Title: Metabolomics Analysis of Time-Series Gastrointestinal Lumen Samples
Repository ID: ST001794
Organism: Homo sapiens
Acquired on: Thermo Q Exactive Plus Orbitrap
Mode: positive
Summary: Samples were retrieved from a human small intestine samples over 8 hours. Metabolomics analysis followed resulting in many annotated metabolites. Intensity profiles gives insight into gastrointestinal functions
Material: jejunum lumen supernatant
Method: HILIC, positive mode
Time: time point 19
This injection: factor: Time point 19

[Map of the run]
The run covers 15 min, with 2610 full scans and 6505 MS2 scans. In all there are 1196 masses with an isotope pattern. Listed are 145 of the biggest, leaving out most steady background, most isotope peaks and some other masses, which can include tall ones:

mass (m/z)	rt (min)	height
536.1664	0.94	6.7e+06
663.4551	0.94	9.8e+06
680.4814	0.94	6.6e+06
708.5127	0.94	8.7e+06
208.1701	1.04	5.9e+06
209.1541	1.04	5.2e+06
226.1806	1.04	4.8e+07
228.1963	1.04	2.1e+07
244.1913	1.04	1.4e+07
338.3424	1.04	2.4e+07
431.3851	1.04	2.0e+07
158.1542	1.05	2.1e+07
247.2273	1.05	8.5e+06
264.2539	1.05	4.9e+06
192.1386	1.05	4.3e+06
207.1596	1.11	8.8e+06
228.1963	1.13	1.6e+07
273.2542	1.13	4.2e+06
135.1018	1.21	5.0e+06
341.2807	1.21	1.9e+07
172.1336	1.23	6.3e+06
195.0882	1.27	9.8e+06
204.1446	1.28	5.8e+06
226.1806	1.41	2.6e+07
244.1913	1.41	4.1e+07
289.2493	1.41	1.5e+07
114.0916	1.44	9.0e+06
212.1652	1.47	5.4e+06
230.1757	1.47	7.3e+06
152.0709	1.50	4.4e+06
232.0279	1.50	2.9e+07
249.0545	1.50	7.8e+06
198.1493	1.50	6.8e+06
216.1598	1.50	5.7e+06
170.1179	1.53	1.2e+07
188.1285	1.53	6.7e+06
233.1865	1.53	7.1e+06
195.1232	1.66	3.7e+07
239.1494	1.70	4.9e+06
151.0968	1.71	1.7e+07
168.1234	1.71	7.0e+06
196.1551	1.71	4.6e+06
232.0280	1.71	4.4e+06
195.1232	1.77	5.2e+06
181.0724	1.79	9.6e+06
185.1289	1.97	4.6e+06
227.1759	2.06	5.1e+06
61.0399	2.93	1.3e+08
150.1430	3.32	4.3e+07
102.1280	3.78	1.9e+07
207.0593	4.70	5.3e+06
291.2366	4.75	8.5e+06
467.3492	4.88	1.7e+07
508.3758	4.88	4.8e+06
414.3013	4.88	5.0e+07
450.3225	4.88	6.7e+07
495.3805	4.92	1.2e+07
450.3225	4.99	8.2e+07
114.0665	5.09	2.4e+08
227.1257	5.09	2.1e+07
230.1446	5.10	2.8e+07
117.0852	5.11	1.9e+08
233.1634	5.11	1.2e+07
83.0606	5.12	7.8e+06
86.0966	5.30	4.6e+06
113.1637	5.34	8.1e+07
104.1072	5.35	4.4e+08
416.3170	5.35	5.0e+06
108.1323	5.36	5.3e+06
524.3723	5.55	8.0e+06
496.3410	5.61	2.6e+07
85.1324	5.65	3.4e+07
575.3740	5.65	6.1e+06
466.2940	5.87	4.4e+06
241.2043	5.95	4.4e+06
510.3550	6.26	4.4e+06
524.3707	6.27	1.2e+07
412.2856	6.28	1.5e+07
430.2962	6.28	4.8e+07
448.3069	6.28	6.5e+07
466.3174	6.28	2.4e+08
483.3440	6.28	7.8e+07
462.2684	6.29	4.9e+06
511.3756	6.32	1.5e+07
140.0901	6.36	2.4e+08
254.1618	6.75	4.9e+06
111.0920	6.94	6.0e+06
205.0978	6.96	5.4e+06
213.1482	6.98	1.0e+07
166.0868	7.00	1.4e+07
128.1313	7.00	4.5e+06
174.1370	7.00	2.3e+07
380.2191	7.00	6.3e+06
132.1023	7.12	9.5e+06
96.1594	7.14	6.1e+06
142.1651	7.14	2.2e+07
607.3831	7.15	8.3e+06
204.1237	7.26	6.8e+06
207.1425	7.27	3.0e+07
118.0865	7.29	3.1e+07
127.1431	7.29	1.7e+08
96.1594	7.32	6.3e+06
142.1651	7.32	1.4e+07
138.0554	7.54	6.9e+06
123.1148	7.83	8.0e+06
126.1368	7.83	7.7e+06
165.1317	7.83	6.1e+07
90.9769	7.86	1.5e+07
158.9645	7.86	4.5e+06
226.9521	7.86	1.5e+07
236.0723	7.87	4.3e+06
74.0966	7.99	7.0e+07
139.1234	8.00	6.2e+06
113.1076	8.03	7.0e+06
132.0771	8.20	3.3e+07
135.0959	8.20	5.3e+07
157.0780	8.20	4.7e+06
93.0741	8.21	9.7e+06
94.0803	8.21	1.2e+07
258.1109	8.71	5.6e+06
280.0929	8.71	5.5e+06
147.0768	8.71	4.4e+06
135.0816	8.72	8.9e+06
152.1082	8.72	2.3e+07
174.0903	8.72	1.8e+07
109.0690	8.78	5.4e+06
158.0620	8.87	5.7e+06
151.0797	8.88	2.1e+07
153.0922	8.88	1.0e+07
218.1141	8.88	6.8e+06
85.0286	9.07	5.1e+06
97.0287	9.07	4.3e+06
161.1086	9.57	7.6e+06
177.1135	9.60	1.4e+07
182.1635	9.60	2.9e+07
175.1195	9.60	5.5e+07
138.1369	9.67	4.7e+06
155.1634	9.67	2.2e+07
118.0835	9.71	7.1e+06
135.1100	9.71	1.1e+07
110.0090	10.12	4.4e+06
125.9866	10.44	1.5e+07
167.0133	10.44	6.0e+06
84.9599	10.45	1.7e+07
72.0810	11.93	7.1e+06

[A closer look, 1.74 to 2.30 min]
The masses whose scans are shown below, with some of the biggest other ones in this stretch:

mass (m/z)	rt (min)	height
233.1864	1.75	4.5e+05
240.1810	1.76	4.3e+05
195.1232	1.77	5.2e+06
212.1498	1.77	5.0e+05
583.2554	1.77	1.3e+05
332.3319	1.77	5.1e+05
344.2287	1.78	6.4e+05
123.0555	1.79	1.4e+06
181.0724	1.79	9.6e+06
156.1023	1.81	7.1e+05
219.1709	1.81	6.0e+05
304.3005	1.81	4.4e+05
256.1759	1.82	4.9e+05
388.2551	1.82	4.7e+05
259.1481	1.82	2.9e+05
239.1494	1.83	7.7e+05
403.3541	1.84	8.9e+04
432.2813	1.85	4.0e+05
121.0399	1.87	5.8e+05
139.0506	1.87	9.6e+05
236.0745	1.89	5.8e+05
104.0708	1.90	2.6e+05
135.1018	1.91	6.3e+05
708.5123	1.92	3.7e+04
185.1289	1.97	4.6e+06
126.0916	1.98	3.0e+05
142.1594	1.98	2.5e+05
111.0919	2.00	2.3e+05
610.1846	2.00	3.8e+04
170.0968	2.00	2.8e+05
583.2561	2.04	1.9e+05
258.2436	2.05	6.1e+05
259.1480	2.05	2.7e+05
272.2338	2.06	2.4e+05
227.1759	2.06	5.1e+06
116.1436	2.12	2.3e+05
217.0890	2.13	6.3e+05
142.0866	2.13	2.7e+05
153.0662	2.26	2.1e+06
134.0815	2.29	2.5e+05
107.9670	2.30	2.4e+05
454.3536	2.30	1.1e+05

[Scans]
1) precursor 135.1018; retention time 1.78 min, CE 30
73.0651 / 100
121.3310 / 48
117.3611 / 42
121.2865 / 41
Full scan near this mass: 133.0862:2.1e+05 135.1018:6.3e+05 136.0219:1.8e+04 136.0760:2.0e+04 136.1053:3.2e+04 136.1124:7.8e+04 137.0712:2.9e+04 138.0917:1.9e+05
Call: Ion formula C6H15O3+; adduct and structure open. A better scan would help confirm this. Much of the strong signal is not assigned to this ion.

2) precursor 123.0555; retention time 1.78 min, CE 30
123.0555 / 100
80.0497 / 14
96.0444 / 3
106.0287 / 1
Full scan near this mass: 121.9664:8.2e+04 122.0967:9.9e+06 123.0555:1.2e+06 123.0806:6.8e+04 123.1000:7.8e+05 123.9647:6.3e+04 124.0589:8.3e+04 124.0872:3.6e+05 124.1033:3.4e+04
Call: [M+H]+ of C6H6N2O, probably Nicotinamide, NC(=O)c1cccnc1.
Possible structures for C6H6N2O [M+H]+ (probability):
- Nicotinamide, NC(=O)c1cccnc1 (0.88)
- something else (0.12)
Assigned peaks:
- 80.0497 C5H6N+ (HNCO lost)
- 96.0444 C5H6NO+ (HCN lost)
- 106.0287 C6H4NO+ (NH3 lost)
- 123.0555 C6H7N2O+ (precursor)

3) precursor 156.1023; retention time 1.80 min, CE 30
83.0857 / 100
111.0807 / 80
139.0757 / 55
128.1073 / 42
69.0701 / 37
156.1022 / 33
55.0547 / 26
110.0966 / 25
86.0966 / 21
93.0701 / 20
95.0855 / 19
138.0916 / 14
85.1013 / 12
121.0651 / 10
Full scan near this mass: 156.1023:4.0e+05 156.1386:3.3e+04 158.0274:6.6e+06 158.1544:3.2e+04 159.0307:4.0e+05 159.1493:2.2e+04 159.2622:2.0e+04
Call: Ion formula C8H14NO2+; adduct and structure open.
Assigned peaks:
- 55.0547 C4H7+
- 69.0701 C5H9+ (C3H5NO2 lost)
- 83.0857 C6H11+ (C2H3NO2 lost)
- 85.1013 C6H13+ (C2HNO2 lost)
- 86.0966 C5H12N+ (C3H2O2 lost)
- 93.0701 C7H9+ (CH5NO2 lost)
- 95.0855 C7H11+ (CH3NO2 lost)
- 110.0966 C7H12N+ (CH2O2 lost)
- 111.0807 C7H11O+ (CH3NO lost)
- 121.0651 C8H9O+ (H2O + NH3 lost)
- 128.1073 C7H14NO+ (CO lost)
- 138.0916 C8H12NO+ (H2O lost)
- 139.0757 C8H11O2+ (NH3 lost)
- 156.1022 C8H14NO2+ (precursor)

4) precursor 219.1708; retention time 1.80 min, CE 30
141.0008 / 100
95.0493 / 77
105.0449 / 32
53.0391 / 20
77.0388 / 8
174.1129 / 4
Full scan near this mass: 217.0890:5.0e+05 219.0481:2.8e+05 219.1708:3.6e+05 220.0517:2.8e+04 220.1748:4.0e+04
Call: Ion formula probably C10H23N2O3+. The call may need more than this one scan.

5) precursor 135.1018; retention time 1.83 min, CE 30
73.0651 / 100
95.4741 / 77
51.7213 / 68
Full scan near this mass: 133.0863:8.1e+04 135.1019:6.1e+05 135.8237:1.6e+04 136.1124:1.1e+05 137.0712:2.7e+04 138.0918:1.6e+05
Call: Ion formula C6H15O3+; adduct and structure open. A better scan would help confirm this. Much of the strong signal is not assigned to this ion.

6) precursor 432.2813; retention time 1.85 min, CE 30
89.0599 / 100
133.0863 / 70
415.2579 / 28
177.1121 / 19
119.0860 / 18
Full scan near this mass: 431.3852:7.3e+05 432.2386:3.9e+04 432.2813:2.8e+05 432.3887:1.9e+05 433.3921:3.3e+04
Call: [M+NH4]+ of C18H38O10, probably Nonaethylene glycol, OCCOCCOCCOCCOCCOCCOCCOCCOCCO. Class: Organooxygen compounds.
Possible structures for C18H38O10 [M+NH4]+ (probability):
- Nonaethylene glycol, OCCOCCOCCOCCOCCOCCOCCOCCOCCO (0.87)
- something else (0.13)
Assigned peaks:
- 89.0599 C4H9O2+ from *CCOCCO
- 119.0860 C9H11+
- 133.0863 C6H13O3+ from *CCOCCOCCO
- 177.1121 C8H17O4+ from *CCOCCOCCOCCO

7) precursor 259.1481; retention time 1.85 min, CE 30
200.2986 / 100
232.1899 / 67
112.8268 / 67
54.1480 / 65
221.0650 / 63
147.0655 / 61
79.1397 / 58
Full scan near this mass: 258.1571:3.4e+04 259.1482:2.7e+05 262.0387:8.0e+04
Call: Ion formula probably C12H23N2O2S+. A better scan would help confirm this. Much of the strong signal is not assigned to this ion.

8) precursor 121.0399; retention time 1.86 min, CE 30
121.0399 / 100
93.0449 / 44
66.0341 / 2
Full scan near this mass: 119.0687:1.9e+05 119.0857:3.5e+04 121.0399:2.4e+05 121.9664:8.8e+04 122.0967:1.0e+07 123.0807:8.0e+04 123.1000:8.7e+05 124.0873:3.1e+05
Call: Ion formula C6H5N2O+; adduct and structure open.
Possible structures for C6H4N2O [M+H]+ (probability):
- 2-formylpyrrole-1-carbonitrile, N#Cn1cccc1C=O (0.04)
- pyrrolo[1,2-a]imidazol-5-one, O=C1C=Cc2nccn21 (0.04)
- 5-formyl-1H-pyrrole-2-carbonitrile, N#Cc1ccc(C=O)[nH]1 (0.04)
- something else (0.88)
Assigned peaks:
- 66.0341 C4H4N+ (C2HNO lost)
- 93.0449 C5H5N2+ (CO lost)
- 121.0399 C6H5N2O+ (precursor)

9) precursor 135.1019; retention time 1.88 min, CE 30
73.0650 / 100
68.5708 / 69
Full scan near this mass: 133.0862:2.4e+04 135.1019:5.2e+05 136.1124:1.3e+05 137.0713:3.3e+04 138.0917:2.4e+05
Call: Ion C6H15O3+, likely [M+H]+ of C6H14O3; structure open. Class: Organooxygen compounds. A better scan would help confirm this.
Possible structures for C6H14O3 [M+H]+ (probability):
- 2-(2-Ethoxyethoxy)ethanol, CCOCCOCCO (0.36)
- something else (0.64)
Assigned peaks:
- 73.0650 C4H9O+ (C2H6O2 lost)

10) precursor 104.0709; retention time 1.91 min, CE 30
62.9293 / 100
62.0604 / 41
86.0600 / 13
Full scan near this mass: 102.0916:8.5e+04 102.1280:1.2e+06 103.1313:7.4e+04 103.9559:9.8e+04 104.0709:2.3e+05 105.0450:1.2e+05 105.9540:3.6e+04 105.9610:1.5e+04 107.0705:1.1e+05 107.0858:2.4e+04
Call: Ion formula C4H10NO2+; adduct and structure open. Much of the strong signal is not assigned to this ion.

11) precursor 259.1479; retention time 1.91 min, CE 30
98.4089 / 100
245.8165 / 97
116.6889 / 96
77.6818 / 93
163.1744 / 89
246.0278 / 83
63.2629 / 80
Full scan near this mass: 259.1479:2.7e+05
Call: Ion formula probably C12H23N2O2S+. A better scan would help confirm this. Much of the strong signal is not assigned to this ion.

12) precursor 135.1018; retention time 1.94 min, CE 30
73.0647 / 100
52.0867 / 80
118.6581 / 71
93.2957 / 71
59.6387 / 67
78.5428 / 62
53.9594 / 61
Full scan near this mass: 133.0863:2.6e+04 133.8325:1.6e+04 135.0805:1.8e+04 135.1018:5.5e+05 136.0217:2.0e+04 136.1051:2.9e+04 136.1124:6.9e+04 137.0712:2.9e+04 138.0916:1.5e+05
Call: Ion formula C6H15O3+; adduct and structure open. A better scan would help confirm this. Much of the strong signal is not assigned to this ion.

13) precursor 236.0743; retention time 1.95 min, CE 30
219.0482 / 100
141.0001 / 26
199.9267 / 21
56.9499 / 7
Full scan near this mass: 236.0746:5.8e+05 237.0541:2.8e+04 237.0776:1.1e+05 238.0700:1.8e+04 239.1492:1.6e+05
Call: Ion formula probably C12H14NO2S+.
Assigned peaks:
- 141.0001 C6H5O2S+ (C6H9N lost)
- 219.0482 C12H11O2S+ (NH3 lost)

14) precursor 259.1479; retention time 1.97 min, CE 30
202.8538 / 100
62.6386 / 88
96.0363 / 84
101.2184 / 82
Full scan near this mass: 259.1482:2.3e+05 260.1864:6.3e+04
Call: Ion formula probably C12H23N2O2S+. A better scan would help confirm this. Much of the strong signal is not assigned to this ion.

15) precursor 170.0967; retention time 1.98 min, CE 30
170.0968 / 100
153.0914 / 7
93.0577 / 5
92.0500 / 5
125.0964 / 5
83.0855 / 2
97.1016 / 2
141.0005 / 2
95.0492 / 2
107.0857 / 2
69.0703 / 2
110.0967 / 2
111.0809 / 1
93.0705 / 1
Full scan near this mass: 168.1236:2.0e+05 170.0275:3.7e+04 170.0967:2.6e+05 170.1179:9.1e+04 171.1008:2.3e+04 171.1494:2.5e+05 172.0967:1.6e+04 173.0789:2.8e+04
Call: Ion formula C12H12N+; adduct and structure open.

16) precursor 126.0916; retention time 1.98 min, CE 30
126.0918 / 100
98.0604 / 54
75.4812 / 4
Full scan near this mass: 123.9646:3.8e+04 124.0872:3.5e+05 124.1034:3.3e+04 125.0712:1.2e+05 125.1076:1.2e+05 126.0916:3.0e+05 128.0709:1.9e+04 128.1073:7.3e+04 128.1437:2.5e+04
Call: Ion formula C7H12NO+; adduct and structure open. A better scan would help confirm this.
Assigned peaks:
- 98.0604 C5H8NO+ (C2H4 lost)
- 126.0918 C7H12NO+ (precursor)

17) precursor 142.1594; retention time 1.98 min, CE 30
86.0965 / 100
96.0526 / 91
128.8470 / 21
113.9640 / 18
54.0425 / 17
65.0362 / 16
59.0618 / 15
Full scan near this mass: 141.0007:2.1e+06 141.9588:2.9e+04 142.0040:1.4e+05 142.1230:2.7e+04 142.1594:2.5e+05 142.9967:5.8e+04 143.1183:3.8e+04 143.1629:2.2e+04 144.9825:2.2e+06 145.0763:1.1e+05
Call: Ion formula C9H20N+; adduct and structure open. A better scan would help confirm this. Much of the strong signal is not assigned to this ion.

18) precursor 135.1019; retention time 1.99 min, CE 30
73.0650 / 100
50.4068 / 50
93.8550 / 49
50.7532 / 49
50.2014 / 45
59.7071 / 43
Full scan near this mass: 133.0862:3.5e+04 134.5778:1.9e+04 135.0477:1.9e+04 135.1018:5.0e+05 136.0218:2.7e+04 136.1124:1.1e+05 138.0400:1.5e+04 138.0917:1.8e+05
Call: Ion formula C6H15O3+; adduct and structure open. A better scan would help confirm this. Much of the strong signal is not assigned to this ion.

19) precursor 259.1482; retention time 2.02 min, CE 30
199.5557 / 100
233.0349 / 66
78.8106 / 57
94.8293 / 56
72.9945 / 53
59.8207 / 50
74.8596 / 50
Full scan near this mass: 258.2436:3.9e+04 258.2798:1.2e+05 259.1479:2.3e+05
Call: Ion formula probably C12H23N2O2S+. A better scan would help confirm this. Much of the strong signal is not assigned to this ion.

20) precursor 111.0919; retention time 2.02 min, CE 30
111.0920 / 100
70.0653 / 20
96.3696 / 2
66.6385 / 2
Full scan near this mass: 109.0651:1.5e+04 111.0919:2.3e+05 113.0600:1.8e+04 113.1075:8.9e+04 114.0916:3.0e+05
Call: Ion formula C6H11N2+; adduct and structure open. A better scan would help confirm this.
Assigned peaks:
- 70.0653 C4H8N+ (C2H3N lost)
- 111.0920 C6H11N2+ (precursor)

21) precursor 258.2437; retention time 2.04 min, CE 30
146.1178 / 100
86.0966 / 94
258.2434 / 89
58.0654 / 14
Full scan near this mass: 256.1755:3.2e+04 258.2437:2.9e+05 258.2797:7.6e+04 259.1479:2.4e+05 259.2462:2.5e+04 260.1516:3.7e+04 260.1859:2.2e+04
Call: Ion C15H32NO2+, likely [M+H]+ of C15H31NO2; structure open.
Assigned peaks:
- 58.0654 C3H8N+
- 86.0966 C5H12N+
- 146.1178 C7H16NO2+
- 258.2434 C15H32NO2+ (precursor)

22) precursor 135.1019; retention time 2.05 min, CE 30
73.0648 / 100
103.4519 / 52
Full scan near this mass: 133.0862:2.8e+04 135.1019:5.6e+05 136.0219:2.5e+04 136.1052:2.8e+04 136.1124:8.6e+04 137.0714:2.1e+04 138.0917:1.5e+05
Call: Ion C6H15O3+, likely [M+H]+ of C6H14O3; structure open. Class: Organooxygen compounds. A better scan would help confirm this.
Possible structures for C6H14O3 [M+H]+ (probability):
- 2-(2-Ethoxyethoxy)ethanol, CCOCCOCCO (0.37)
- something else (0.63)
Assigned peaks:
- 73.0648 C4H9O+ (C2H6O2 lost)

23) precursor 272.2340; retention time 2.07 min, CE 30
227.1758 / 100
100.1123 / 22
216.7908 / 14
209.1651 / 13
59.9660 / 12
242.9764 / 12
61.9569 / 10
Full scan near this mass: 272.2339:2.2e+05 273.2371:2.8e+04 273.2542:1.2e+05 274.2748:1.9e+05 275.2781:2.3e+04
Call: Neutral losses: C2H7N to 227.1758. Tentative formulas, best first: C14H30N3O2+, score 0.60. If right, neutral C14H29N3O2, [M+H]+. Assuming C14H30N3O2+: peaks explained: 227.1758 C12H23N2O2+, 209.1651 C12H21N2O+, 100.1123 C6H14N+.

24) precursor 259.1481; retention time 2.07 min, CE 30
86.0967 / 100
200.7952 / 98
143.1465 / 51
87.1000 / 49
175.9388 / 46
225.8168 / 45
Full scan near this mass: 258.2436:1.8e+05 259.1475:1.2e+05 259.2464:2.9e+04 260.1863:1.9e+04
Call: Ion formula probably C12H23N2O2S+. A better scan would help confirm this. Much of the strong signal is not assigned to this ion.

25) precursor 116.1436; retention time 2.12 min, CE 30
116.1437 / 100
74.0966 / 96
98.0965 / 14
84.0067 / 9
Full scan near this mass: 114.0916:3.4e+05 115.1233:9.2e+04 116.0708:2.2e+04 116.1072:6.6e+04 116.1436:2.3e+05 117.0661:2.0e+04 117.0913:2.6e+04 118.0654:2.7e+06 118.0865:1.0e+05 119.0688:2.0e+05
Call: Ion C7H18N+, likely [M+H]+ of C7H17N; structure open.
Possible structures for C7H17N [M+H]+ (probability):
- CCCN(CC)CC (0.25)
- N-methyl-N-propan-2-ylpropan-2-amine, CC(C)N(C)C(C)C (0.05)
- N-methyl-N-propan-2-ylpropan-1-amine, CCCN(C)C(C)C (0.04)
- something else (0.66)
Assigned peaks:
- 74.0966 C4H12N+ (C3H6 lost)
- 116.1437 C7H18N+ (precursor)

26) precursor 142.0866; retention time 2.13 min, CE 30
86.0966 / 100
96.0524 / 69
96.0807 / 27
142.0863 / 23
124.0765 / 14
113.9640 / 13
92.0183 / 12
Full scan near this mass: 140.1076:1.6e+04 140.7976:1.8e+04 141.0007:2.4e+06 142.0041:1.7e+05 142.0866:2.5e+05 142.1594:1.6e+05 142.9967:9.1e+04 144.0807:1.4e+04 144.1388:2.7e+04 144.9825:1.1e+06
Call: Ion C7H12NO2+, likely [M+H]+ of C7H11NO2; structure open. The spectrum may be mixed.
Assigned peaks:
- 86.0966 C5H12N+ (C2O2 lost)
- 96.0807 C6H10N+ (CH2O2 lost)
- 124.0765 C7H10NO+ (H2O lost)
- 142.0863 C7H12NO2+ (precursor)

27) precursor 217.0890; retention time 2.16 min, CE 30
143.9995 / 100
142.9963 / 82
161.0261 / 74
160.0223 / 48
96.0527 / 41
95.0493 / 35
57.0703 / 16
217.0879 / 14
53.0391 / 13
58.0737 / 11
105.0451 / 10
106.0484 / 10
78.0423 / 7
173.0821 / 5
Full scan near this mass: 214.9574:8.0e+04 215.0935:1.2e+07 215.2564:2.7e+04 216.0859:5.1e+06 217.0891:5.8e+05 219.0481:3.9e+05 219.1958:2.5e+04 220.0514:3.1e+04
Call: Reads as magnesium adduct ion (MgC4H16N3O4Na+).

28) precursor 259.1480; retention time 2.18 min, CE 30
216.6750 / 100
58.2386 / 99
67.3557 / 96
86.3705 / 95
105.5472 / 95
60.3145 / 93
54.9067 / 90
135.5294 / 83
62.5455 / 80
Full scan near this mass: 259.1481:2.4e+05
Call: Ion formula probably C12H23N2O2S+. A better scan would help confirm this. Much of the strong signal is not assigned to this ion.

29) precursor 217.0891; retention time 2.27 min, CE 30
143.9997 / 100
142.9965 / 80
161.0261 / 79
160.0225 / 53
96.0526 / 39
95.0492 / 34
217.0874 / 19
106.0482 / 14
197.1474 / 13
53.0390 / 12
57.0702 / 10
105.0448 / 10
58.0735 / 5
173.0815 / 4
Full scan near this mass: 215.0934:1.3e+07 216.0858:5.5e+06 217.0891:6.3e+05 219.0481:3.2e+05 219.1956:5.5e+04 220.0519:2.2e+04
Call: Reads as magnesium adduct ion (MgC4H16N3O4Na+).

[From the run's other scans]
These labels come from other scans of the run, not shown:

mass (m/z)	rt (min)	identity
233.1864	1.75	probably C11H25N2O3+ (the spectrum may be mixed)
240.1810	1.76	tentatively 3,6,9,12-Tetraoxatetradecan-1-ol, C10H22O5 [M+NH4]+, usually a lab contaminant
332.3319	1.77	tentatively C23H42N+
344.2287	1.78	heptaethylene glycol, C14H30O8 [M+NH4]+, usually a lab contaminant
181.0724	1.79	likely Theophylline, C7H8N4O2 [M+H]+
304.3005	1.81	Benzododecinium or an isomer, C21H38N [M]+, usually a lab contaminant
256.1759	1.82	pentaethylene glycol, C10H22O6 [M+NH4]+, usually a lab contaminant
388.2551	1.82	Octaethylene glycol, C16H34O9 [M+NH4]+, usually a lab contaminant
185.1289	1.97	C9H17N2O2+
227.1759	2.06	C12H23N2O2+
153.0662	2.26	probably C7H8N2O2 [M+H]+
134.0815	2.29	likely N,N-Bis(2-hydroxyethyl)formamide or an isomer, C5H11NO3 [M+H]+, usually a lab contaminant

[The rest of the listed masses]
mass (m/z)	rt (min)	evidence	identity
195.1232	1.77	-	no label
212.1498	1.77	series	probably a PEG-type polymer or detergent, one of a series with steps of C2H4O
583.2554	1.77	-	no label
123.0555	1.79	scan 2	likely Nicotinamide, C6H6N2O [M+H]+
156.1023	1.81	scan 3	C8H14NO2+
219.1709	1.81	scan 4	tentatively C10H23N2O3+
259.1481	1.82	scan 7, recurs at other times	tentatively C12H23N2O2S+ (the spectrum may be mixed) (perhaps background, or a peak's tail)
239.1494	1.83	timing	probably [M+H]+ of the molecule that gives 256.1759 (pentaethylene glycol), usually a lab contaminant
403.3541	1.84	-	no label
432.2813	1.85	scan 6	likely Nonaethylene glycol, C18H38O10 [M+NH4]+, usually a lab contaminant
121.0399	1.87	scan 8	C6H5N2O+
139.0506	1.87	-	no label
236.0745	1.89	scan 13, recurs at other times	tentatively C12H14NO2S+ (perhaps background, or a peak's tail)
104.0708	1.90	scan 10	probably C4H10NO2+ (the spectrum may be mixed)
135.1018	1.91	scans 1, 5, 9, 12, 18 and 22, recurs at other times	probably C6H14O3 [M+H]+ (perhaps background, or a peak's tail)
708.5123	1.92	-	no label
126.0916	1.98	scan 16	probably C7H12NO+
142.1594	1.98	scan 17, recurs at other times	probably C9H20N+ (the spectrum may be mixed) (perhaps background, or a peak's tail)
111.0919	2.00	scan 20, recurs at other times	probably C6H11N2+ (perhaps background, or a peak's tail)
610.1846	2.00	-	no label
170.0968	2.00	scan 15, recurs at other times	probably C12H12N+ (perhaps background, or a peak's tail)
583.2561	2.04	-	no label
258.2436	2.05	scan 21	probably C15H31NO2 [M+H]+
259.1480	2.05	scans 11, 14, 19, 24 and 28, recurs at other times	tentatively C12H23N2O2S+ (the spectrum may be mixed) (perhaps background, or a peak's tail)
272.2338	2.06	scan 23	no label
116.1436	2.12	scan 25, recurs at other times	probably C7H17N [M+H]+ (perhaps background, or a peak's tail)
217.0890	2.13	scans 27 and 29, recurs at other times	probably a magnesium adduct ion (perhaps background, or a peak's tail)
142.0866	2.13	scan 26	probably C7H11NO2 [M+H]+ (the spectrum may be mixed)
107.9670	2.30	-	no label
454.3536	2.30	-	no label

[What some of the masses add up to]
- At 1.82 min, 2 masses probably come from one molecule, pentaethylene glycol (C10H22O6), usually a lab contaminant: 256.1759 [M+NH4]+ and 239.1494 [M+H]+.